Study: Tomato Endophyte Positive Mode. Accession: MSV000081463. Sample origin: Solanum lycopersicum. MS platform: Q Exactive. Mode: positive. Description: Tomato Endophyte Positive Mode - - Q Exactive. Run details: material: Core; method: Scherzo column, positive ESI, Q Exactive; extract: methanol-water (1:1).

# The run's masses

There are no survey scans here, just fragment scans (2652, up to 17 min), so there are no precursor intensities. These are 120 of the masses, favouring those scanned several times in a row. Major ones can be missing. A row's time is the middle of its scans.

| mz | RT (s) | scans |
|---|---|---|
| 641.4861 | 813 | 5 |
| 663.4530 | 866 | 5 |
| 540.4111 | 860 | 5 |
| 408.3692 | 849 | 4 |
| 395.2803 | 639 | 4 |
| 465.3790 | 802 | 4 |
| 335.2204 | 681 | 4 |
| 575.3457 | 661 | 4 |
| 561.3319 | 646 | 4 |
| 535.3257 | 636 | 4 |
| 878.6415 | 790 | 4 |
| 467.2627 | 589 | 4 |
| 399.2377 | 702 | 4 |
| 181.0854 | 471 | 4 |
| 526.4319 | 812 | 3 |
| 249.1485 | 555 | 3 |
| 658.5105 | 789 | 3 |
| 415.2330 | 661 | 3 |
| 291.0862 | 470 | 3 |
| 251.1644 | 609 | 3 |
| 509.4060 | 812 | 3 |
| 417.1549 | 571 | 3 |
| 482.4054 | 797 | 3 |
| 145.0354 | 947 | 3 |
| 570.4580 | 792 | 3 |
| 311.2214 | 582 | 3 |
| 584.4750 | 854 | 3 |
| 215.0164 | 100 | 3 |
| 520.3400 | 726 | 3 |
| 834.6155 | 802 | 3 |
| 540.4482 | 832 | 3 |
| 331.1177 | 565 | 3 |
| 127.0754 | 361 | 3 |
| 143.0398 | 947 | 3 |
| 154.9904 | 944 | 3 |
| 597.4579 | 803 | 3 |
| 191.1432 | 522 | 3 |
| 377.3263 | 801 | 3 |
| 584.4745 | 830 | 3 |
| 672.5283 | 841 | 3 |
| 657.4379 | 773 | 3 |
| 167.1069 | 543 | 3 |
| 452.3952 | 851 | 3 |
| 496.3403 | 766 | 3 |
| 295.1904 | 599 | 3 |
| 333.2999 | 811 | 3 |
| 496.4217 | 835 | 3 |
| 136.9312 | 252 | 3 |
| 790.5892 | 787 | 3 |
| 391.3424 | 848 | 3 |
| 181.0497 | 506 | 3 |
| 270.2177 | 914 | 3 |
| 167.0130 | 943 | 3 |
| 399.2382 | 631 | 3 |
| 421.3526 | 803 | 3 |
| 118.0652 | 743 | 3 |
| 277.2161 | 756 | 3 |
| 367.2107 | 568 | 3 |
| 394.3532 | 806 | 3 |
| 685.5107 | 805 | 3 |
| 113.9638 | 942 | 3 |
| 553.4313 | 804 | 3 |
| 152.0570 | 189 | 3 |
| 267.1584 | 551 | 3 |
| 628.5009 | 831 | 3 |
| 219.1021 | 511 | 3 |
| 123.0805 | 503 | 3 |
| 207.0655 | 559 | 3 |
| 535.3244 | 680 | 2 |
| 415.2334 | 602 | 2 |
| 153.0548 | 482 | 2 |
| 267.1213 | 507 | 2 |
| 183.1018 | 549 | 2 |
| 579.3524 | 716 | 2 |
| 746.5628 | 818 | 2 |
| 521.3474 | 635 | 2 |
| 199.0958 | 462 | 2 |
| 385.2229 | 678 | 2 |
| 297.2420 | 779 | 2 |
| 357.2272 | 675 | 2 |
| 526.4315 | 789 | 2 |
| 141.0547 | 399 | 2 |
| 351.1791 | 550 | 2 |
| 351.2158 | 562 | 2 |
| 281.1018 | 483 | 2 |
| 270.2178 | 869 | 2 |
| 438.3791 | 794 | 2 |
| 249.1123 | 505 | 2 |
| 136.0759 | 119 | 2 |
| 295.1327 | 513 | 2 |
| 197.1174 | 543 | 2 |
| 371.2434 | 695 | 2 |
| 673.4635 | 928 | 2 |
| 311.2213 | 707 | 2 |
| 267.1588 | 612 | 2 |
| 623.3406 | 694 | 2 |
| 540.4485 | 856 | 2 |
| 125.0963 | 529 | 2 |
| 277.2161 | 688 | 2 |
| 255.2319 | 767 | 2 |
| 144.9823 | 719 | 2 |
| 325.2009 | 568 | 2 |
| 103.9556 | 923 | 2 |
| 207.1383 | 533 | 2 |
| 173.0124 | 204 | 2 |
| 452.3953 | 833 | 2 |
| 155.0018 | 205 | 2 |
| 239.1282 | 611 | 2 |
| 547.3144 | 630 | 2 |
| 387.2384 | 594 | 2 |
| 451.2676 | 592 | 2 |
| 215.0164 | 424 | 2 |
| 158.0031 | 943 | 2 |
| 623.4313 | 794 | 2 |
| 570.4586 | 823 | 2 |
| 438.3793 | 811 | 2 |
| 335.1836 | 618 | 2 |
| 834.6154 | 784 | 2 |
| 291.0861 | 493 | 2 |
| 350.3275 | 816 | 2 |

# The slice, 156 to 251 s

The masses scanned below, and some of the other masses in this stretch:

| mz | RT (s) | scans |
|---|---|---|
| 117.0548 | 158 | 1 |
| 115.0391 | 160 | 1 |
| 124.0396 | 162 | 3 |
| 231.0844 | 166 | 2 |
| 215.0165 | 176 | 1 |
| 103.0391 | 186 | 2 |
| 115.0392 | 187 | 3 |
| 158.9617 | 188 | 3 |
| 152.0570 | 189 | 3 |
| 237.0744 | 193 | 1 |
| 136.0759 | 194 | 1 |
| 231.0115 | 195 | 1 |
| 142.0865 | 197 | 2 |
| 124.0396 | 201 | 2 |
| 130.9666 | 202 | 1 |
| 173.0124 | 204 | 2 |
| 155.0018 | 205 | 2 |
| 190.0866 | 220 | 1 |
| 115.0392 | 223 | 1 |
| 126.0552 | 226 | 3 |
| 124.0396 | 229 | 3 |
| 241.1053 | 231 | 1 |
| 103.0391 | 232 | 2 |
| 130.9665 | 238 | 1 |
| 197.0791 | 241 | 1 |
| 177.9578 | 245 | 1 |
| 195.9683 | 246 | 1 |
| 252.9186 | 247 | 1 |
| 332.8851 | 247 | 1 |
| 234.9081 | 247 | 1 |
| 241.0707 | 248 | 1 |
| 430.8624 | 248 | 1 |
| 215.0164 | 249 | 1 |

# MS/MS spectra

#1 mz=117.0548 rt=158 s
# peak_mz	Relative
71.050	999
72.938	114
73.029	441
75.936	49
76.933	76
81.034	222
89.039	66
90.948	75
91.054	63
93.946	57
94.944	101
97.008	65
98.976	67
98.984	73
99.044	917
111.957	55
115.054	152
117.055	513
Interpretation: C5H9O3+; most likely C5H8O3 as [M+H]+. No structure assigned. Confidence 0.73.
Annotated peaks:
  71.050: C4H7O+ loss of CH2O2
  73.029: C3H5O2+ loss of C2H4O
  81.034: C5H5O+ loss of 2 H2O
  99.044: C5H7O2+ loss of H2O
  117.055: C5H9O3+ precursor

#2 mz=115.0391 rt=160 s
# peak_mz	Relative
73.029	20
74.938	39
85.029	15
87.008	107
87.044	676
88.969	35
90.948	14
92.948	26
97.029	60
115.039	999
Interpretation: C5H7O3+; most likely C5H6O3 as [M+H]+. No structure assigned. Confidence 0.89.
Candidates for C5H6O3 [M+H]+, with the chance of each:
  2,3-dihydro-1,4-dioxepin-5-one, O=C1C=COCCO1 0.10
  2H-pyran-4,5-diol, OC1=CCOC=C1O 0.03
  something else 0.87
Annotated peaks:
  87.008: C3H3O3+ loss of C2H4
  87.044: C4H7O2+ loss of CO
  97.029: C5H5O2+ loss of H2O
  115.039: C5H7O3+ precursor

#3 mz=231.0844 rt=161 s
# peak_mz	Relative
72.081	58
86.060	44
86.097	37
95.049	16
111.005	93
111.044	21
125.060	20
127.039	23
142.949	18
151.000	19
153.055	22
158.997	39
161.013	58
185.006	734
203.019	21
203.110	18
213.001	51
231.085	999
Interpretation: Ion formula probably C8H16NaO6+. This spectrum alone may not be enough to confirm it.

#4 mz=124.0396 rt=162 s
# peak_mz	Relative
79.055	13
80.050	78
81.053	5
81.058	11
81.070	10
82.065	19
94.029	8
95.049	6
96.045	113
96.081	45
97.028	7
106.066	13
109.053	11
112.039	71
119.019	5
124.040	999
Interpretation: Ion formula probably C6H6NO2+. Possibly formed in the source. Confidence 0.80.
Annotated peaks:
  80.050: C5H6N+ loss of CO2
  94.029: C5H4NO+ loss of CH2O
  96.045: C5H6NO+ loss of CO
  97.028: C5H5O2+ loss of HCN
  124.040: C6H6NO2+ precursor

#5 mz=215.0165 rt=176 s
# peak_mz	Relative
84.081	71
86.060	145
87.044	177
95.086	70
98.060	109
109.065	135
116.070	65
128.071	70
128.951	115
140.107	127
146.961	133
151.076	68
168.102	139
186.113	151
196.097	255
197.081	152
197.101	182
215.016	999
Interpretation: Reads as inorganic or metal-containing ion. A better scan would help confirm this. Confidence 0.78.

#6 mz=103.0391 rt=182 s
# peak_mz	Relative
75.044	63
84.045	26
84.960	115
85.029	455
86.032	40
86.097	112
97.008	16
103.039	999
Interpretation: Precursor loses H2O to 85.029, CO to 75.044. Small ions: 85.029 C4H5O2+, 75.044 C3H7O2+.

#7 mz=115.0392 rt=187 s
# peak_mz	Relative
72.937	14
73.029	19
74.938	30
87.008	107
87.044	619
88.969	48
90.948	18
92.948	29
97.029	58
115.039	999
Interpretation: C5H7O3+; most likely C5H6O3 as [M+H]+. No structure assigned. Confidence 0.89.
Candidates for C5H6O3 [M+H]+, with the chance of each:
  2,3-dihydro-1,4-dioxepin-5-one, O=C1C=COCCO1 0.10
  2H-pyran-4,5-diol, OC1=CCOC=C1O 0.03
  something else 0.87
Annotated peaks:
  87.008: C3H3O3+ loss of C2H4
  87.044: C4H7O2+ loss of CO
  97.029: C5H5O2+ loss of H2O
  115.039: C5H7O3+ precursor

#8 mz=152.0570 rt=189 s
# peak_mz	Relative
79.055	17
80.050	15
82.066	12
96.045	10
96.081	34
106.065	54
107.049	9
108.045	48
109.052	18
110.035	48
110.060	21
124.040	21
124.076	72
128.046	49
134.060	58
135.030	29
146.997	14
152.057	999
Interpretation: The ion is C5H6N5O+.

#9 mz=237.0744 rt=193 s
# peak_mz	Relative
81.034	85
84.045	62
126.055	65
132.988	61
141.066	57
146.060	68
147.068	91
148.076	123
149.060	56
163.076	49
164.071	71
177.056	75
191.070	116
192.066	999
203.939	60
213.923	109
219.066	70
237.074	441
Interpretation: Tentative formulas, best first: C6H14N4O4P+ 0.29. Precursor loses CH2O2 to 191.070. Small ions: 141.066 C6H9N2O2+, 126.055 C6H8NO2+, 84.045 C4H6NO+, 81.034 C5H5O+.

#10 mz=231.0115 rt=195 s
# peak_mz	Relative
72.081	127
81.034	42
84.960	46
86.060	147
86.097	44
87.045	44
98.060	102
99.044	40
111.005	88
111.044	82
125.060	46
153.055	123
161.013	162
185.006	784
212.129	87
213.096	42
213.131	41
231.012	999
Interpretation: Tentatively Hydroxycitric acid, O=C(O)CC(O)(C(=O)O)C(O)C(=O)O (C6H8O8, [M+Na]+). Confidence 0.57. Class: Carboxylic acids and derivatives.
Candidates for C6H8O8 [M+Na]+, with the chance of each:
  Hydroxycitric acid, O=C(O)CC(O)(C(=O)O)C(O)C(=O)O 0.57
  (2,3-diformyloxy-2,3-dihydroxypropyl) formate, O=COCC(O)(OC=O)C(O)OC=O 0.04
  something else 0.39
Annotated peaks:
  111.005: C3H4NaO3+ loss of C3H4O5
  185.006: C5H6NaO6+ loss of CH2O2
  231.012: C6H8NaO8+ precursor

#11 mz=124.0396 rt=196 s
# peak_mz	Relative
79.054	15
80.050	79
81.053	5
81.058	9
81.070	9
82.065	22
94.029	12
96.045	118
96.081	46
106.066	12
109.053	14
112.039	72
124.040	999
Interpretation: C6H6NO2+; most likely C6H5NO2 as [M+H]+. No structure assigned. Confidence 0.77.
Annotated peaks:
  80.050: C5H6N+ loss of CO2
  94.029: C5H4NO+ loss of CH2O
  96.045: C5H6NO+ loss of CO
  124.040: C6H6NO2+ precursor

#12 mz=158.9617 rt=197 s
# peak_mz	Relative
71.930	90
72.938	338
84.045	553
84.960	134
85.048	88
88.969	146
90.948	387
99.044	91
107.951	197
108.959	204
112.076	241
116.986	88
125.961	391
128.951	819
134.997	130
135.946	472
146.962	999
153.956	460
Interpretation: Reads as salt cluster ion. Confidence 0.80.

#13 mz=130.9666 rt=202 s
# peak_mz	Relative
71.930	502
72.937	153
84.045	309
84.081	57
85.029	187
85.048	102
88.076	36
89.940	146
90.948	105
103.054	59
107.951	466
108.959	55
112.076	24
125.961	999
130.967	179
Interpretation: Reads as inorganic or metal-containing ion. Confidence 0.80.

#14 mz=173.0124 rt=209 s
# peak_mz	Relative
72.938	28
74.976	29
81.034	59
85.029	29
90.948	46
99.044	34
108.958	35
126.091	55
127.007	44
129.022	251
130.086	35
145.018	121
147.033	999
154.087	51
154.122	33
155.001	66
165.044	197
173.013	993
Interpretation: Likely calcium adduct ion: CaC5H9O4+. Confidence 0.59.

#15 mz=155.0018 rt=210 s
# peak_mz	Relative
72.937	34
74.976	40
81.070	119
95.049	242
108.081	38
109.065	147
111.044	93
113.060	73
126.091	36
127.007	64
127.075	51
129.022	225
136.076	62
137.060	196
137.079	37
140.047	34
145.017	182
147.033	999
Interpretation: No confident match or formula.

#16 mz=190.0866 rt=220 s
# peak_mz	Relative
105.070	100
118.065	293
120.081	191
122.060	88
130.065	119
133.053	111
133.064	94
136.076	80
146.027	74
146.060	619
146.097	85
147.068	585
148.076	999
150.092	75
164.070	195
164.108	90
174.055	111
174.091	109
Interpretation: The ion is C11H12NO2+. Confidence 1.00.
Annotated peaks:
  105.070: C8H9+ loss of C3H3NO2
  118.065: C8H8N+ loss of C3H4O2
  120.081: C8H10N+ loss of C3H2O2
  122.060: C7H8NO+ loss of C4H4O
  130.065: C9H8N+ loss of C2H4O2
  133.053: C8H7NO+•
  133.064: C9H9O+ loss of C2H3NO
  136.076: C8H10NO+ loss of C3H2O
  146.060: C9H8NO+ loss of C2H4O
  146.097: C10H12N+ loss of CO2
  147.068: C9H9NO+•
  148.076: C9H10NO+ loss of C2H2O
  164.070: C9H10NO2+ loss of C2H2
  174.055: C10H8NO2+ loss of CH4

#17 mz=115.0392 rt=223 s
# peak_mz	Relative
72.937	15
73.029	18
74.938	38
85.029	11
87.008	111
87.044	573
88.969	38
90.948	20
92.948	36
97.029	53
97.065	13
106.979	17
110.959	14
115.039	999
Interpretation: The ion is C5H7O3+. A better scan would help confirm this. Confidence 0.95.
Annotated peaks:
  87.008: C3H3O3+ loss of C2H4
  87.044: C4H7O2+ loss of CO
  97.029: C5H5O2+ loss of H2O
  115.039: C5H7O3+ precursor

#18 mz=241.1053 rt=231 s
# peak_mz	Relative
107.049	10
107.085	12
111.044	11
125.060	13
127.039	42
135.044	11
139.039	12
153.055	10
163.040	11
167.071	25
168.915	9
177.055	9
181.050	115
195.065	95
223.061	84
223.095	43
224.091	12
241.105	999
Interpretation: Precursor loses H2O to 223.095. Small ions: 167.071 C9H11O3+, 127.039 C6H7O3+, 107.085 C8H11+.

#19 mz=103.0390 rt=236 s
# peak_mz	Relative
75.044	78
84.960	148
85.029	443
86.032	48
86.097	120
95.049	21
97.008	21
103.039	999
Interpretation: Precursor loses H2O to 85.029, CO to 75.044. Small ions: 85.029 C4H5O2+, 75.044 C3H7O2+.

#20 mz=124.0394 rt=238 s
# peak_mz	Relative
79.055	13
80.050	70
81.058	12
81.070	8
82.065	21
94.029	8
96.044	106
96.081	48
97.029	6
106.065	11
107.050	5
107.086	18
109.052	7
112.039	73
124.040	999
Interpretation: Ion formula probably C6H6NO2+. This spectrum alone may not be enough to confirm it. Confidence 0.66.
Candidates for C6H5NO2 [M+H]+, with the chance of each:
  nicotinic acid, O=C(O)c1cccnc1 0.30
  something else 0.70
Annotated peaks:
  80.050: C5H6N+ loss of CO2
  94.029: C5H4NO+ loss of CH2O
  96.044: C5H6NO+ loss of CO
  97.029: C5H5O2+ loss of HCN
  124.040: C6H6NO2+ precursor

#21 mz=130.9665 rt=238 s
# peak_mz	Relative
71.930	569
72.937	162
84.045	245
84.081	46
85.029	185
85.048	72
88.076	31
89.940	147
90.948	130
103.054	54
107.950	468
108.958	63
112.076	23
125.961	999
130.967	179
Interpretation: Reads as inorganic or metal-containing ion. Confidence 0.80.

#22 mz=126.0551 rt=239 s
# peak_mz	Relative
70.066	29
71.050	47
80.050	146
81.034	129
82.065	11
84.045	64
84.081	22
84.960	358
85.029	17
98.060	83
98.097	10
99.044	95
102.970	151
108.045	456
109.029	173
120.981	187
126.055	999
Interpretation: C6H8NO2+; most likely C6H7NO2 as [M+H]+. No structure assigned. Confidence 0.70.
Candidates for C6H7NO2 [M+H]+, with the chance of each:
  4-Aminocatechol, Nc1ccc(O)c(O)c1 0.19
  aminohydroquinone, Nc1cc(O)ccc1O 0.05
  something else 0.76
Annotated peaks:
  70.066: C4H8N+ loss of C2O2
  71.050: C4H7O+ loss of C2HNO
  80.050: C5H6N+ loss of CH2O2
  81.034: C5H5O+ loss of CH3NO
  84.045: C4H6NO+ loss of C2H2O
  98.060: C5H8NO+ loss of CO
  99.044: C5H7O2+ loss of HCN
  108.045: C6H6NO+ loss of H2O
  109.029: C6H5O2+ loss of NH3
  126.055: C6H8NO2+ precursor

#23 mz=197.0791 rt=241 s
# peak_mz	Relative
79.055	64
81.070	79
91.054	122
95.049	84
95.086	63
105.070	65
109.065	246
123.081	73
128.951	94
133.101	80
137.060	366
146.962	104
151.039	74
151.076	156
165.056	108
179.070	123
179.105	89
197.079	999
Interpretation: Ion formula probably C8H14NaO4+. A better scan would help confirm this. Confidence 0.74.
Annotated peaks:
  79.055: C6H7+
  81.070: C6H9+ loss of C2H5NaO4
  91.054: C7H7+
  95.049: C6H7O+
  95.086: C7H11+ loss of CH3NaO4
  105.070: C8H9+
  109.065: C7H9O+
  123.081: C8H11O+
  137.060: C8H9O2+
  197.079: C8H14NaO4+ precursor

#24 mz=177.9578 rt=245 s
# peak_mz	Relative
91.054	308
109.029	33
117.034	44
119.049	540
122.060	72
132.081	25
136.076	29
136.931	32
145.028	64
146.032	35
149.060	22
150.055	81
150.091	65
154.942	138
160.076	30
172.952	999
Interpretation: No confident match or formula.

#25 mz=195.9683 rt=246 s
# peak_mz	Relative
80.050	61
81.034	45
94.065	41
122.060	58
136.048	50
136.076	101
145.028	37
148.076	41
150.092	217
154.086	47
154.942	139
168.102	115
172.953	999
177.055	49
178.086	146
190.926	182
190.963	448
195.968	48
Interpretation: Reads as inorganic or metal-containing ion. A better scan would help confirm this. Confidence 0.78.

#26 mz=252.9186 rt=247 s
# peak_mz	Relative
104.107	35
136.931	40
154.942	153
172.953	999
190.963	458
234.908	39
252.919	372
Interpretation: Reads as inorganic or metal-containing ion. Confidence 0.80.

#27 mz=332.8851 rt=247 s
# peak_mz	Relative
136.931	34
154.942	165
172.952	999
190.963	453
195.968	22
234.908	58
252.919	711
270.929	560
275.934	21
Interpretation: Reads as inorganic or metal-containing ion. Confidence 0.80.

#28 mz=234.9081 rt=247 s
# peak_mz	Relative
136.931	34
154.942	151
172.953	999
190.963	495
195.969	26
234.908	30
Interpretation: Reads as inorganic or metal-containing ion. Confidence 0.80.

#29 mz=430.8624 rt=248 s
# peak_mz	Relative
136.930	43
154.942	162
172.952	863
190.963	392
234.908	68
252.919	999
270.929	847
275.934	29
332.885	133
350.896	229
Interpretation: Reads as inorganic or metal-containing ion. Confidence 0.80.

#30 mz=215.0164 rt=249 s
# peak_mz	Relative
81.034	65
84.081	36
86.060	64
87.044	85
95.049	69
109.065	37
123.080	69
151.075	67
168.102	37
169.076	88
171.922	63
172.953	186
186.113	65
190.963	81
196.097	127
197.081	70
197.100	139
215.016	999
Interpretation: Reads as inorganic or metal-containing ion. A better scan would help confirm this. Confidence 0.78.

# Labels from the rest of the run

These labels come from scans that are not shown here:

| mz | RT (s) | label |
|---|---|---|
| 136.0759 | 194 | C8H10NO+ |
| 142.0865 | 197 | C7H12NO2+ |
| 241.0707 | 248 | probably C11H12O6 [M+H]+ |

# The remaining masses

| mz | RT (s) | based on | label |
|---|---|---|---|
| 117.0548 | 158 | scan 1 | probably C5H8O3 [M+H]+ |
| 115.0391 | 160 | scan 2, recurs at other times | probably C5H6O3 [M+H]+ (perhaps background, or a peak's tail) |
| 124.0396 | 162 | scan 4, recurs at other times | tentatively C6H6NO2+ (perhaps background, or a peak's tail) |
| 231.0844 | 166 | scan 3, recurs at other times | tentatively C8H16NaO6+ (perhaps background, or a peak's tail) |
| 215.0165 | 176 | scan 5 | probably an inorganic or metal-containing ion |
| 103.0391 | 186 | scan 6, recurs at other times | no label (perhaps background, or a peak's tail) |
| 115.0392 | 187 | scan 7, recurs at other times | probably C5H6O3 [M+H]+ (perhaps background, or a peak's tail) |
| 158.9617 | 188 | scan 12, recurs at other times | probably a salt cluster ion (perhaps background, or a peak's tail) |
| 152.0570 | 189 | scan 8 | probably C5H6N5O+ |
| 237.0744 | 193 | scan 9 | no label |
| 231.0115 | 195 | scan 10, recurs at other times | tentatively Hydroxycitric acid, C6H8O8 [M+Na]+ (perhaps background, or a peak's tail) |
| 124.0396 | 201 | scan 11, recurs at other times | probably C6H5NO2 [M+H]+ (perhaps background, or a peak's tail) |
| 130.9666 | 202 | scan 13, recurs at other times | probably an inorganic or metal-containing ion (perhaps background, or a peak's tail) |
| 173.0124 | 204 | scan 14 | probably a calcium adduct ion |
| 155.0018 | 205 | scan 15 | no label |
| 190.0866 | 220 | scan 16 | C11H12NO2+ |
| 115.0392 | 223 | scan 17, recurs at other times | probably C5H7O3+ (perhaps background, or a peak's tail) |
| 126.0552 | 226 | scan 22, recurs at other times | probably C6H7NO2 [M+H]+ (perhaps background, or a peak's tail) |
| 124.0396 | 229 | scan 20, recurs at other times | tentatively C6H6NO2+ (perhaps background, or a peak's tail) |
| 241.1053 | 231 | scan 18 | no label |
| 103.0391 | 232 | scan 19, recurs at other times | no label (perhaps background, or a peak's tail) |
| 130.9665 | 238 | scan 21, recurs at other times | probably an inorganic or metal-containing ion (perhaps background, or a peak's tail) |
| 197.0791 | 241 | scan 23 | tentatively C8H14NaO4+ |
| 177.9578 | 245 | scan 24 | no label |
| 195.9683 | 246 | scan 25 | probably an inorganic or metal-containing ion |
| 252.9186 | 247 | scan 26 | probably an inorganic or metal-containing ion |
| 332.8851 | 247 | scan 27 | probably an inorganic or metal-containing ion |
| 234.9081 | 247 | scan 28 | probably an inorganic or metal-containing ion |
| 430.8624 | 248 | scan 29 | probably an inorganic or metal-containing ion |
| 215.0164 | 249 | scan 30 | probably an inorganic or metal-containing ion |